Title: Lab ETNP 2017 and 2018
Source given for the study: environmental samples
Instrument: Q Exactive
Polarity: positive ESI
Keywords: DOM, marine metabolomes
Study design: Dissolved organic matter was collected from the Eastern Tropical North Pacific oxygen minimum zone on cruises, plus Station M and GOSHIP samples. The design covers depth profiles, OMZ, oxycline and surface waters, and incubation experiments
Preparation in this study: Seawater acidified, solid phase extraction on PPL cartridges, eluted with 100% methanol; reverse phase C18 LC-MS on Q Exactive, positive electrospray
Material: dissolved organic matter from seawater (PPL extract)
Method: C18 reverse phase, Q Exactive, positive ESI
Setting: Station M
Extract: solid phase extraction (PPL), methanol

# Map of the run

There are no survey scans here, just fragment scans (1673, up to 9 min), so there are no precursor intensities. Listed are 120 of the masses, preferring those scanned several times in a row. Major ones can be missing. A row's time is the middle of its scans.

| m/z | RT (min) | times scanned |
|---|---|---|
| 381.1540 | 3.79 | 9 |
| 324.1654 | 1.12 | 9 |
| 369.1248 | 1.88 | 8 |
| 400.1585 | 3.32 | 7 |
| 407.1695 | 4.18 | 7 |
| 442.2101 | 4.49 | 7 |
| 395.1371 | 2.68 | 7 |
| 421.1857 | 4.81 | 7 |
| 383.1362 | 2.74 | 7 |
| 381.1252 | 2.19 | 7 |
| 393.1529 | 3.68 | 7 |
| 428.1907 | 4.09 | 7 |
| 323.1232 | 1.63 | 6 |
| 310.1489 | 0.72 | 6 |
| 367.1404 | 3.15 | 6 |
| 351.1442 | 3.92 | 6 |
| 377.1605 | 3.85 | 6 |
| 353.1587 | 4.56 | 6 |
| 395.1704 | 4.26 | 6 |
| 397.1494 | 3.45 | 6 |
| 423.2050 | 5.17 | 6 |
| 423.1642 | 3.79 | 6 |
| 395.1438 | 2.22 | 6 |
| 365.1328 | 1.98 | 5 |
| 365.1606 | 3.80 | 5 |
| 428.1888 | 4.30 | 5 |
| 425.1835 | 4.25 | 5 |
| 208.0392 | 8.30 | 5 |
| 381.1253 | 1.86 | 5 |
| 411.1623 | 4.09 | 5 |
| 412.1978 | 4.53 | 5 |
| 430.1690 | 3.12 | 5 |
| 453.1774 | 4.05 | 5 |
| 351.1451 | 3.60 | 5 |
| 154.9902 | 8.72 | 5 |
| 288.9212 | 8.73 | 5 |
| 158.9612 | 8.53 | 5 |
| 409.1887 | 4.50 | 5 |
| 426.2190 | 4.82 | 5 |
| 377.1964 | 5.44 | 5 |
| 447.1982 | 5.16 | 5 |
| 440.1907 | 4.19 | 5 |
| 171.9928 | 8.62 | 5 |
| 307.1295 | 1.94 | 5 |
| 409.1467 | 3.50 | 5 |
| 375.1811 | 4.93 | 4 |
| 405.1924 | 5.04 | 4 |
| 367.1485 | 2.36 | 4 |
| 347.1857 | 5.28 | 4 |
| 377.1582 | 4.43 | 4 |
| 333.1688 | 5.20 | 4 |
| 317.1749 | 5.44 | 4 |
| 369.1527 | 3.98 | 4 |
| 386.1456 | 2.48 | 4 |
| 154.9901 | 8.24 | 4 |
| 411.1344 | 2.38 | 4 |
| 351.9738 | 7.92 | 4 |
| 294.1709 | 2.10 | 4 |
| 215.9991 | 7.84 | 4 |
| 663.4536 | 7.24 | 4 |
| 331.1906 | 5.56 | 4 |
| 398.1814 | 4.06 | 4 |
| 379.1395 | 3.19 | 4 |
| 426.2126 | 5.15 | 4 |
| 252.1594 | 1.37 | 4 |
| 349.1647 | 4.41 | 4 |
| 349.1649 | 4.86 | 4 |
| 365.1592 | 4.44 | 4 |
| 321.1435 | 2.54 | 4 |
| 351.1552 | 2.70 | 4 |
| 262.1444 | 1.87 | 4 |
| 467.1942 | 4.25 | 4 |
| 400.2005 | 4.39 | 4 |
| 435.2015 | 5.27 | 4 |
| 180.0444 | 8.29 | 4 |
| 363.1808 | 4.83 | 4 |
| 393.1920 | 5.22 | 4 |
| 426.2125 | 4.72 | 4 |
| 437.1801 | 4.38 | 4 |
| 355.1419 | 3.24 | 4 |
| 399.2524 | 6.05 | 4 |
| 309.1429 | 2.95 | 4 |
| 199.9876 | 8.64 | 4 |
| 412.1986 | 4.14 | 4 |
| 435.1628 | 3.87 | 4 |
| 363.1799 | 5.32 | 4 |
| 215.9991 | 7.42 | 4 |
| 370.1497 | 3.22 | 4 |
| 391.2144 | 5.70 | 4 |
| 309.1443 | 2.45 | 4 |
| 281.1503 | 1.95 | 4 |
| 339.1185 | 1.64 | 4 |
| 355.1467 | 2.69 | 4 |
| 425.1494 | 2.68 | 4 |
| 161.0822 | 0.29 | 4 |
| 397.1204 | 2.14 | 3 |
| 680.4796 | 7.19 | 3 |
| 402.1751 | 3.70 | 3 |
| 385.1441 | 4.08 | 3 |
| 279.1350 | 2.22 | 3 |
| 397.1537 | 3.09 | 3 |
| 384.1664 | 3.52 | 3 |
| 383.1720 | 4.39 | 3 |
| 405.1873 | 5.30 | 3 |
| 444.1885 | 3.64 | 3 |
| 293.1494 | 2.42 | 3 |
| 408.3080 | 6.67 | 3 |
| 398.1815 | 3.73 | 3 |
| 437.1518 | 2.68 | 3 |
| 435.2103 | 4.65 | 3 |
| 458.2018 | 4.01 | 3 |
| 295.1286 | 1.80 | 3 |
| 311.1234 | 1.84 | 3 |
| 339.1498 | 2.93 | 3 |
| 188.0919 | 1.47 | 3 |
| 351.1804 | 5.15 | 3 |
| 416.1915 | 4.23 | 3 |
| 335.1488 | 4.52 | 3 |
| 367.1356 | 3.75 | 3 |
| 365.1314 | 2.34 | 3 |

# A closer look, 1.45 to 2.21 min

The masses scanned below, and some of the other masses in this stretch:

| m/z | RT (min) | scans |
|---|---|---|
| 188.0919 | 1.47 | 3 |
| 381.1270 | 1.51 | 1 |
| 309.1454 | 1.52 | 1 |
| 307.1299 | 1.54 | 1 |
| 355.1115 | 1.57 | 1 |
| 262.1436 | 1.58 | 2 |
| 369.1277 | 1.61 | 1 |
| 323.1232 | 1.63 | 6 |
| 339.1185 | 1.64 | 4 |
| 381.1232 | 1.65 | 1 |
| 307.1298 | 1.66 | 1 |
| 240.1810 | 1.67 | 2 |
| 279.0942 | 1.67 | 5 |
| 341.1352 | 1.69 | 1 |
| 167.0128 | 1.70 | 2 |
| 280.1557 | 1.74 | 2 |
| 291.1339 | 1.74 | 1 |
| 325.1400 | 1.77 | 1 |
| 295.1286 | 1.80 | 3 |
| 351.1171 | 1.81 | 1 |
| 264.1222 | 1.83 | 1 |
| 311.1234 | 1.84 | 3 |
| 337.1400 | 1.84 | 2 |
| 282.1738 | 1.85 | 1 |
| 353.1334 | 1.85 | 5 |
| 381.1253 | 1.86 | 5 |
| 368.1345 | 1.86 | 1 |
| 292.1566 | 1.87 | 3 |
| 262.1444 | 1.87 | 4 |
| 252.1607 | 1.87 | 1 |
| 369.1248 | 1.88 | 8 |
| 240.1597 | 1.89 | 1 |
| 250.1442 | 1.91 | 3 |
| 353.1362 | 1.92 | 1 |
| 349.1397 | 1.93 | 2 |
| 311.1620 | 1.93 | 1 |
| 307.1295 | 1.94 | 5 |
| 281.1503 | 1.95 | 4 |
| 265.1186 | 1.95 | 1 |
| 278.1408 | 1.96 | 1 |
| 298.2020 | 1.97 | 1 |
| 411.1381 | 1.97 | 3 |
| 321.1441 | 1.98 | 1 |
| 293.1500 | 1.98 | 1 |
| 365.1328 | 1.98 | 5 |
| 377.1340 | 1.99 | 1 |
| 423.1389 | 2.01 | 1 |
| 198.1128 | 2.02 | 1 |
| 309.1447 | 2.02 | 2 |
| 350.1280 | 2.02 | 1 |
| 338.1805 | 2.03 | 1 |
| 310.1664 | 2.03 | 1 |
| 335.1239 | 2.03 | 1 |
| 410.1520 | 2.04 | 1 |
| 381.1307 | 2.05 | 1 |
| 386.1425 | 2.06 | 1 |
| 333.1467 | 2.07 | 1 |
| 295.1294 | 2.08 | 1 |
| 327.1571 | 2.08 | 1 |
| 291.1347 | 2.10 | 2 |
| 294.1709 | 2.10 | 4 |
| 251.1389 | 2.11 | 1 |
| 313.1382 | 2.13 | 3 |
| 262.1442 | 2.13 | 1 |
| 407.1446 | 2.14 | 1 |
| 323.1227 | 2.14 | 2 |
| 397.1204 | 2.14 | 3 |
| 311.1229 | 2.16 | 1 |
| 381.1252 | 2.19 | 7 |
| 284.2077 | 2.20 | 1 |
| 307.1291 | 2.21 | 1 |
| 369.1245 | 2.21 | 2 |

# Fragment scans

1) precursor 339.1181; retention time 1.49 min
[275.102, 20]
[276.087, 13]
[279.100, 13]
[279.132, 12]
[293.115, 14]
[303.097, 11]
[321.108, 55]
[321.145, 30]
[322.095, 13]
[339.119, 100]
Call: C15H19N2O7+; most likely C15H18N2O7 as [M+H]+. No structure assigned. (p = 0.82).
Fragment ions:
m/z 275.102 C14H15N2O4+
m/z 276.087 C14H14NO5+
m/z 303.097 C15H15N2O5+
m/z 321.108 C15H17N2O6+
m/z 339.119 C15H19N2O7+ (precursor)

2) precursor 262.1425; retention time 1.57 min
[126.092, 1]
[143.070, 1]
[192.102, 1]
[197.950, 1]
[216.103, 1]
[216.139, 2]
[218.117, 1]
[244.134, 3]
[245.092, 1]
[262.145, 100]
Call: Composition C15H20NO3+; not identified further. A better scan would help confirm this. (p = 0.94).
Fragment ions:
m/z 126.092 C7H12NO+
m/z 143.070 C7H11O3+
m/z 192.102 C11H14NO2+
m/z 216.103 C13H14NO2+
m/z 216.139 C14H18NO+
m/z 218.117 C13H16NO2+
m/z 262.145 C15H20NO3+ (precursor)

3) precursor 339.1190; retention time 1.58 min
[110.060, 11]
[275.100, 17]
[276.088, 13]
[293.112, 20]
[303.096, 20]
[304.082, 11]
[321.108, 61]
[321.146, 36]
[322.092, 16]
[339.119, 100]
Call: C15H19N2O7+; most likely C15H18N2O7 as [M+H]+. No structure assigned. (p = 0.84).
Fragment ions:
m/z 110.060 C6H8NO+
m/z 275.100 C11H17NO7+•
m/z 276.088 C14H14NO5+
m/z 304.082 C15H14NO6+
m/z 321.108 C15H17N2O6+
m/z 322.092 C15H16NO7+
m/z 339.119 C15H19N2O7+ (precursor)

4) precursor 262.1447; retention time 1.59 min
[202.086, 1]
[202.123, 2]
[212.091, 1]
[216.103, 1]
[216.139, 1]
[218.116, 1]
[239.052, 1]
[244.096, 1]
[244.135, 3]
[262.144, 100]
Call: Composition C15H20NO3+; not identified further. (p = 1.00).
Fragment ions:
m/z 202.086 C12H12NO2+
m/z 202.123 C13H16NO+
m/z 216.103 C13H14NO2+
m/z 216.139 C14H18NO+
m/z 262.144 C15H20NO3+ (precursor)

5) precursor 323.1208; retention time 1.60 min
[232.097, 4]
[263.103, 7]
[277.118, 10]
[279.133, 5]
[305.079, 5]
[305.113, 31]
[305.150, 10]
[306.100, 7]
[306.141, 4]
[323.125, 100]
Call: Ion formula probably C15H19N2O6+. (p = 0.79).
Fragment ions:
m/z 232.097 C13H14NO3+
m/z 263.103 C13H15N2O4+
m/z 277.118 C14H17N2O4+
m/z 279.133 C14H19N2O4+
m/z 305.113 C15H17N2O5+
m/z 323.125 C15H19N2O6+ (precursor)

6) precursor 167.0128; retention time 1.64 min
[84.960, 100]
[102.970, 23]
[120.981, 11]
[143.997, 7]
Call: Reads as inorganic or metal-containing ion. (p = 0.80)

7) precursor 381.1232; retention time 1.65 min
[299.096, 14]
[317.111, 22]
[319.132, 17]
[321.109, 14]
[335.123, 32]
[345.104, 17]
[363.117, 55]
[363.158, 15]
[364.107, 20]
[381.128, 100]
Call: Formula: undetermined. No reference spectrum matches.

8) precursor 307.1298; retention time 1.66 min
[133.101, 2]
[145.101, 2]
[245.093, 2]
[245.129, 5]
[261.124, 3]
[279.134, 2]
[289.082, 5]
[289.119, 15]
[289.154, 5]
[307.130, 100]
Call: Ion formula probably C15H19N2O5+. A better scan would help confirm this. (p = 0.89).
Fragment ions:
m/z 133.101 C10H13+
m/z 145.101 C11H13+
m/z 245.093 C13H13N2O3+
m/z 245.129 C14H17N2O2+
m/z 261.124 C14H17N2O3+
m/z 279.134 C14H19N2O4+
m/z 289.119 C15H17N2O4+
m/z 307.130 C15H19N2O5+ (precursor)

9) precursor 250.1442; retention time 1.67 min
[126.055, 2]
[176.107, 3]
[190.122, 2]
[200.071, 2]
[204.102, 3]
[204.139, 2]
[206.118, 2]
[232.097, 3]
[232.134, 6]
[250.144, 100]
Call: Composition C14H20NO3+; not identified further. (p = 1.00).
Fragment ions:
m/z 126.055 C6H8NO2+
m/z 176.107 C11H14NO+
m/z 190.122 C12H16NO+
m/z 204.102 C12H14NO2+
m/z 204.139 C13H18NO+
m/z 206.118 C12H16NO2+
m/z 250.144 C14H20NO3+ (precursor)

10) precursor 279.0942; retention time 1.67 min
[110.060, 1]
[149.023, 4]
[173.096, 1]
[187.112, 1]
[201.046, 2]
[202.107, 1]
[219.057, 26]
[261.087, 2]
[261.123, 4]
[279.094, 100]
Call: Ion formula probably C18H16OP+.

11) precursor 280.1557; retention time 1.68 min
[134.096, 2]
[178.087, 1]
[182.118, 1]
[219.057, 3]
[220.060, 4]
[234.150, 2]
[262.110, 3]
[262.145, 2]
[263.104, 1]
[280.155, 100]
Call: Ion formula probably C15H22NO4+.

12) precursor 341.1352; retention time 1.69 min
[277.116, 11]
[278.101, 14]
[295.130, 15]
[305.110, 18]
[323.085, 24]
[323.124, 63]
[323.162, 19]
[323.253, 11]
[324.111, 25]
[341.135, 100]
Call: Ion formula probably C15H21N2O7+. Another ion of the same compound would help confirm this. (p = 0.83).
Fragment ions:
m/z 295.130 C14H19N2O5+
m/z 323.124 C15H19N2O6+
m/z 341.135 C15H21N2O7+ (precursor)

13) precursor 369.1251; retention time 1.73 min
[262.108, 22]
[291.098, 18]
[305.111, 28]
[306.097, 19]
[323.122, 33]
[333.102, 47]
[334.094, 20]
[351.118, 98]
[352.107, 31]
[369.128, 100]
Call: Formula: undetermined. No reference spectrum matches.

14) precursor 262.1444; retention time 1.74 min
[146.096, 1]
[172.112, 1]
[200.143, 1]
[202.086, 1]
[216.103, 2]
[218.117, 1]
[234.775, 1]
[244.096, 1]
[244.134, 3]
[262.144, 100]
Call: Composition C15H20NO3+; not identified further. A better scan would help confirm this. (p = 0.93).
Fragment ions:
m/z 146.096 C10H12N+
m/z 172.112 C12H14N+
m/z 200.143 C14H18N+
m/z 202.086 C12H12NO2+
m/z 218.117 C13H16NO2+
m/z 244.134 C15H18NO2+
m/z 262.144 C15H20NO3+ (precursor)

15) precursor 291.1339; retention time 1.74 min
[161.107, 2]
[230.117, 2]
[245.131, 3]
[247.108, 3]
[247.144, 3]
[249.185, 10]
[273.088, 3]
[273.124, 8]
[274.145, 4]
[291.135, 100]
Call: Ion formula probably C15H19N2O4+.

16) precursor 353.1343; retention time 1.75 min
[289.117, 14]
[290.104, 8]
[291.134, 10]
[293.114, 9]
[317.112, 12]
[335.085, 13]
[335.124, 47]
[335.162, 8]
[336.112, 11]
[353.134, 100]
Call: Ion formula probably C16H21N2O7+. (p = 0.75).
Fragment ions:
m/z 291.134 C15H19N2O4+
m/z 293.114 C14H17N2O5+
m/z 335.124 C16H19N2O6+
m/z 353.134 C16H21N2O7+ (precursor)

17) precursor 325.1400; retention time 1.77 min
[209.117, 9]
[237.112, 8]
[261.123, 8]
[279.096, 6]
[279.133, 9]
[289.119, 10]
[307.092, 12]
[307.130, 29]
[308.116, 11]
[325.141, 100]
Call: C15H21N2O6+; most likely C15H20N2O6 as [M+H]+. No structure assigned. (p = 0.82).
Fragment ions:
m/z 209.117 C12H17O3+
m/z 237.112 C13H17O4+
m/z 261.123 C14H17N2O3+
m/z 279.133 C14H19N2O4+
m/z 289.119 C15H17N2O4+
m/z 307.130 C15H19N2O5+
m/z 325.141 C15H21N2O6+ (precursor)

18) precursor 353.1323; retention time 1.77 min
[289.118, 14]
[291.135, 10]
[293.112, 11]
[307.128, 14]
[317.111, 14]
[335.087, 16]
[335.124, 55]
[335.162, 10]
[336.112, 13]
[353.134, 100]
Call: Ion formula probably C16H21N2O7+. (p = 0.75).
Fragment ions:
m/z 289.118 C15H17N2O4+
m/z 291.135 C15H19N2O4+
m/z 293.112 C14H17N2O5+
m/z 335.124 C16H19N2O6+
m/z 353.134 C16H21N2O7+ (precursor)

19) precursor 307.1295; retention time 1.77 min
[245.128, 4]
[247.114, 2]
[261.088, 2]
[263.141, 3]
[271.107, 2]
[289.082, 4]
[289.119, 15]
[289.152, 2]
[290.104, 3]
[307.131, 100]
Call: Precursor loses NH3 to 290.104, H2O to 289.119, CO2 to 263.141, C2H6O to 261.088. Candidate ion formulas, none certain: C15H19N2O5+ 0.79. If right, neutral C15H18N2O5, [M+H]+. Assuming C15H19N2O5+: peaks explained: 289.119 C15H17N2O4+, 271.107 C15H15N2O3+, 245.128 C14H17N2O2+. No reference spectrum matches.

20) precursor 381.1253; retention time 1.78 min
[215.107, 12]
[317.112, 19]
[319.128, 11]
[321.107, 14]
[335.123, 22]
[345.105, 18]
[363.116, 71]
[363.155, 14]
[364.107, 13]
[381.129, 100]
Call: Precursor loses 2 H2O to 345.105. Formula: undetermined. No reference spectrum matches.

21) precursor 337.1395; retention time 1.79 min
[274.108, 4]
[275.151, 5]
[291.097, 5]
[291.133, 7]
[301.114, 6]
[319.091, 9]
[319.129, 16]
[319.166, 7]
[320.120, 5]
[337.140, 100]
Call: Ion formula probably C16H21N2O6+. (p = 0.85).
Fragment ions:
m/z 274.108 C15H16NO4+
m/z 291.097 C14H15N2O5+
m/z 291.133 C15H19N2O4+
m/z 319.129 C16H19N2O5+
m/z 337.140 C16H21N2O6+ (precursor)

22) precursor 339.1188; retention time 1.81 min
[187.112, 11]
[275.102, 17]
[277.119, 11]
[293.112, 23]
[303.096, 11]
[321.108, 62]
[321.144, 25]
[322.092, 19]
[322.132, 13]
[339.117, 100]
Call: Ion formula probably C15H19N2O7+. (p = 0.53).
Fragment ions:
m/z 187.112 C13H15O+
m/z 275.102 C14H15N2O4+
m/z 277.119 C14H17N2O4+
m/z 293.112 C14H17N2O5+
m/z 321.108 C15H17N2O6+
m/z 322.092 C15H16NO7+
m/z 339.117 C15H19N2O7+ (precursor)

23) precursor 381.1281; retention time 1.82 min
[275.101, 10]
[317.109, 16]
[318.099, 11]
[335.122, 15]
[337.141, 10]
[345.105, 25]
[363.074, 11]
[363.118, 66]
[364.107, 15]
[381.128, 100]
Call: Ion formula probably C17H21N2O8+. A better scan would help confirm this. (p = 0.88).
Fragment ions:
m/z 317.109 C13H19NO8+•
m/z 337.141 C16H21N2O6+
m/z 363.118 C17H19N2O7+
m/z 381.128 C17H21N2O8+ (precursor)

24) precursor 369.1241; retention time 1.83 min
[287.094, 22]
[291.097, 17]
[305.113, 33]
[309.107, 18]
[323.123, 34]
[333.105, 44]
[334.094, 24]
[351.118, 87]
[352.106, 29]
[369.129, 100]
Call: Reads as metal adduct ion. (p = 0.54)

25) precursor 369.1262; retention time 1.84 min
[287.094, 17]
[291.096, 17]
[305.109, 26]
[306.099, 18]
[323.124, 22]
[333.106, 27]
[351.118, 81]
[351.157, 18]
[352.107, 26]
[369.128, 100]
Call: Precursor loses 2 H2O to 333.106, CH2O2 + H2O to 305.109. Candidate ion formulas, none certain: C14H22N2NaO8+ 0.55. If right, neutral C14H22N2O8, [M+Na]+. Assuming C14H22N2NaO8+: assigned product ions: 351.118 C14H20N2NaO7+, 291.096 C12H16N2NaO5+. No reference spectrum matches.

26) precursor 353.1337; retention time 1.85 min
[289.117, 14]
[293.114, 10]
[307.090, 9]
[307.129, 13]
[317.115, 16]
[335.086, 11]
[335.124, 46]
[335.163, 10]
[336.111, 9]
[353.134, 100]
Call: Ion formula probably C16H21N2O7+. (p = 0.75).
Fragment ions:
m/z 289.117 C12H19NO7+•
m/z 293.114 C14H17N2O5+
m/z 307.129 C15H19N2O5+
m/z 335.124 C16H19N2O6+
m/z 353.134 C16H21N2O7+ (precursor)

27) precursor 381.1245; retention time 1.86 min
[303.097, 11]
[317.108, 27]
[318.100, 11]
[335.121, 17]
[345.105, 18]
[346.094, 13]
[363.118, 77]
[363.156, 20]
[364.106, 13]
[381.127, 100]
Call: Precursor loses CH2O2 + H2O to 317.108. Formula: undetermined. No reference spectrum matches.

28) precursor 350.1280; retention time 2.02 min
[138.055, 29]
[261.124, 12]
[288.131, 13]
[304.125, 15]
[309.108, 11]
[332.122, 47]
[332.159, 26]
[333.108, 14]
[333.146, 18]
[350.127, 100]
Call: Low-mass fragments fit 138.055 C7H8NO2+. Formula: undetermined. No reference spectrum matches.

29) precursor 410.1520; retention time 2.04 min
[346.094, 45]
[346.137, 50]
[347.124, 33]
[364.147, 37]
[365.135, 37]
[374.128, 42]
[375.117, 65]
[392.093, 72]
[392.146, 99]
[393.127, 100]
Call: Precursor loses CH2O2 to 364.147, CH2O2 + H2O to 346.137. Formula: undetermined. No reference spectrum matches.

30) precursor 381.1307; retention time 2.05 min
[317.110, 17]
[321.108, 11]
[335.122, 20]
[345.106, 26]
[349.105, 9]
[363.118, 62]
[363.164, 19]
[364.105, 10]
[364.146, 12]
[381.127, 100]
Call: Precursor loses NH3 to 364.105, CH4O to 349.105. Formula: undetermined. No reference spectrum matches.

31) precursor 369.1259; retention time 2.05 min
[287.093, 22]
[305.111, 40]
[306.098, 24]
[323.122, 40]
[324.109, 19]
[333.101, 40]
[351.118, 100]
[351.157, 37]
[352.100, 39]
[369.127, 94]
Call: Reads as metal adduct ion. (p = 0.52)

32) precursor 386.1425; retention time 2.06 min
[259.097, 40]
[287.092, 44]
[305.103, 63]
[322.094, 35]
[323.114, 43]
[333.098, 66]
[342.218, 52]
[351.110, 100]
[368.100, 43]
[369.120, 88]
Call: Likely calcium adduct ion: CaC12H30N2O7S+. (p = 0.68)

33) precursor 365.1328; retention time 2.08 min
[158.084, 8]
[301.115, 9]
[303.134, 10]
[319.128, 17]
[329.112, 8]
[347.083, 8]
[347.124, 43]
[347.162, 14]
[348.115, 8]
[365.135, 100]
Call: Ion formula probably C17H21N2O7+. (p = 0.65).
Fragment ions:
m/z 158.084 C10H10N2+•
m/z 301.115 C13H19NO7+•
m/z 303.134 C16H19N2O4+
m/z 319.128 C16H19N2O5+
m/z 329.112 C17H17N2O5+
m/z 347.124 C17H19N2O6+
m/z 365.135 C17H21N2O7+ (precursor)

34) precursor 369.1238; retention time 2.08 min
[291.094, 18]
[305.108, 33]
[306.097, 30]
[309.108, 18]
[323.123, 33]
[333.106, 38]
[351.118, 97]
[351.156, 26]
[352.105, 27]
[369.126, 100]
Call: Precursor loses CH2O2 + H2O to 305.108. Formula: undetermined. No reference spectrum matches.

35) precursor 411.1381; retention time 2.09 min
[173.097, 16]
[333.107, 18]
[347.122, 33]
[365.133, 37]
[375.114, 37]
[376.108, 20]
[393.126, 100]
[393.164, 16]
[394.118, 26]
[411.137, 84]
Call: Precursor loses CH2O2 to 365.133, CH2O2 + H2O to 347.122. Formula: undetermined. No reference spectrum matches.

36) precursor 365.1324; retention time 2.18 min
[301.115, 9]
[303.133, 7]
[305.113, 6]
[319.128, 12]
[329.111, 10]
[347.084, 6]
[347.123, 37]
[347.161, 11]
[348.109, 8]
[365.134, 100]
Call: Ion formula probably C15H22N2NaO7+. Another ion of the same compound would help confirm this.

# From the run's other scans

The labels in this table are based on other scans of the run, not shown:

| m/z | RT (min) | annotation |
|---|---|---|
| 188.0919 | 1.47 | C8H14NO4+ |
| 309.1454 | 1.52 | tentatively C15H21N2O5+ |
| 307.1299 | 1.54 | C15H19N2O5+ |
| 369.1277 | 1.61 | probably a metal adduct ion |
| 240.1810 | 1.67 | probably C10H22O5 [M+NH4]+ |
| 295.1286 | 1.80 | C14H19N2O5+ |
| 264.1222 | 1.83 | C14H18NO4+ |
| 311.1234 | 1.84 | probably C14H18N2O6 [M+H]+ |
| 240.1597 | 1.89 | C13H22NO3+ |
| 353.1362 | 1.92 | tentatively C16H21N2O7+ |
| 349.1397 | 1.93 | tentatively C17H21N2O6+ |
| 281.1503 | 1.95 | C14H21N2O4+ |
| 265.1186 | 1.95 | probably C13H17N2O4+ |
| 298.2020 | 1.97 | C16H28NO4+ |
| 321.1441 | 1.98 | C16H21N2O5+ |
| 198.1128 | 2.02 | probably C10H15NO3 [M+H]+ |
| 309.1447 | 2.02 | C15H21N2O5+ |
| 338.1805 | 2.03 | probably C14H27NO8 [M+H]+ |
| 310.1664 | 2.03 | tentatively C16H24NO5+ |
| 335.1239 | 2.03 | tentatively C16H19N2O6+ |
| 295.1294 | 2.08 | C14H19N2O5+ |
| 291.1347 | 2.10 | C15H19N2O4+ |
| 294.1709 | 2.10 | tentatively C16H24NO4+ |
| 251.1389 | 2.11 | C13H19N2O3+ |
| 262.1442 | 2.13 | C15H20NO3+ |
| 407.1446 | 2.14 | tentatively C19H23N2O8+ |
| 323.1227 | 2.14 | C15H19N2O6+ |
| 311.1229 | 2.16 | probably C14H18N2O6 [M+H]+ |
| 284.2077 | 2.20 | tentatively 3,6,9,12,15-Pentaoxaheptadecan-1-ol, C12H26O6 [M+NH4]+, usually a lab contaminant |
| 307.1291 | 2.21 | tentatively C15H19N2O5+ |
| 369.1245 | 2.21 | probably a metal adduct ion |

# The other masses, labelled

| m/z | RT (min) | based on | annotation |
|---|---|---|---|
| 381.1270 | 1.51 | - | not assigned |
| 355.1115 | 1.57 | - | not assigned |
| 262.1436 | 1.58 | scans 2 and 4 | probably C15H20NO3+ |
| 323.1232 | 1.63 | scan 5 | tentatively C15H19N2O6+ |
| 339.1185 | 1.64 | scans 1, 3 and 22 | probably C15H18N2O7 [M+H]+ |
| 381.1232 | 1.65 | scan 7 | not assigned |
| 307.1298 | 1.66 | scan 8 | tentatively C15H19N2O5+ |
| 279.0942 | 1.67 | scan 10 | tentatively C18H16OP+ |
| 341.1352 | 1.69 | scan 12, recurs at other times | tentatively C15H21N2O7+ (perhaps background, or a peak's tail) |
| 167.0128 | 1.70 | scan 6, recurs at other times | probably an inorganic or metal-containing ion (perhaps background, or a peak's tail) |
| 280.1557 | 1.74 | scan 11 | tentatively C15H22NO4+ |
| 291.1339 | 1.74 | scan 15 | tentatively C15H19N2O4+ |
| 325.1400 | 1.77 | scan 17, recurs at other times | probably C15H20N2O6 [M+H]+ (perhaps background, or a peak's tail) |
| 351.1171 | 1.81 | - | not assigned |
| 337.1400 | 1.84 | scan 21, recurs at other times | tentatively C16H21N2O6+ (perhaps background, or a peak's tail) |
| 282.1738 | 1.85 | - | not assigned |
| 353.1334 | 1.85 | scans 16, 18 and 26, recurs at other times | tentatively C16H21N2O7+ (perhaps background, or a peak's tail) |
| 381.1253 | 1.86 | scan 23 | tentatively C17H21N2O8+ |
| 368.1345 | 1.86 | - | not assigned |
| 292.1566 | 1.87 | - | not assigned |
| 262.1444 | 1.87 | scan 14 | probably C15H20NO3+ |
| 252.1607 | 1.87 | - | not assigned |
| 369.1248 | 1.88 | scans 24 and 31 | probably a metal adduct ion |
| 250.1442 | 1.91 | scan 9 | C14H20NO3+ |
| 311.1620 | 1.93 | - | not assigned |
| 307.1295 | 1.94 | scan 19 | not assigned |
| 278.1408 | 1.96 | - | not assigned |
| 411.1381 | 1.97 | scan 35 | not assigned |
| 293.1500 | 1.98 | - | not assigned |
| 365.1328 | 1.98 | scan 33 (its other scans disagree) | tentatively C17H21N2O7+ |
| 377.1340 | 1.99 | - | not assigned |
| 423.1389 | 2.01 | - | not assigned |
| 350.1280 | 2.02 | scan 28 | not assigned |
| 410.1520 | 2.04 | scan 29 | not assigned |
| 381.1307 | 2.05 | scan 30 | not assigned |
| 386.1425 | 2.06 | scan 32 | probably a calcium adduct ion |
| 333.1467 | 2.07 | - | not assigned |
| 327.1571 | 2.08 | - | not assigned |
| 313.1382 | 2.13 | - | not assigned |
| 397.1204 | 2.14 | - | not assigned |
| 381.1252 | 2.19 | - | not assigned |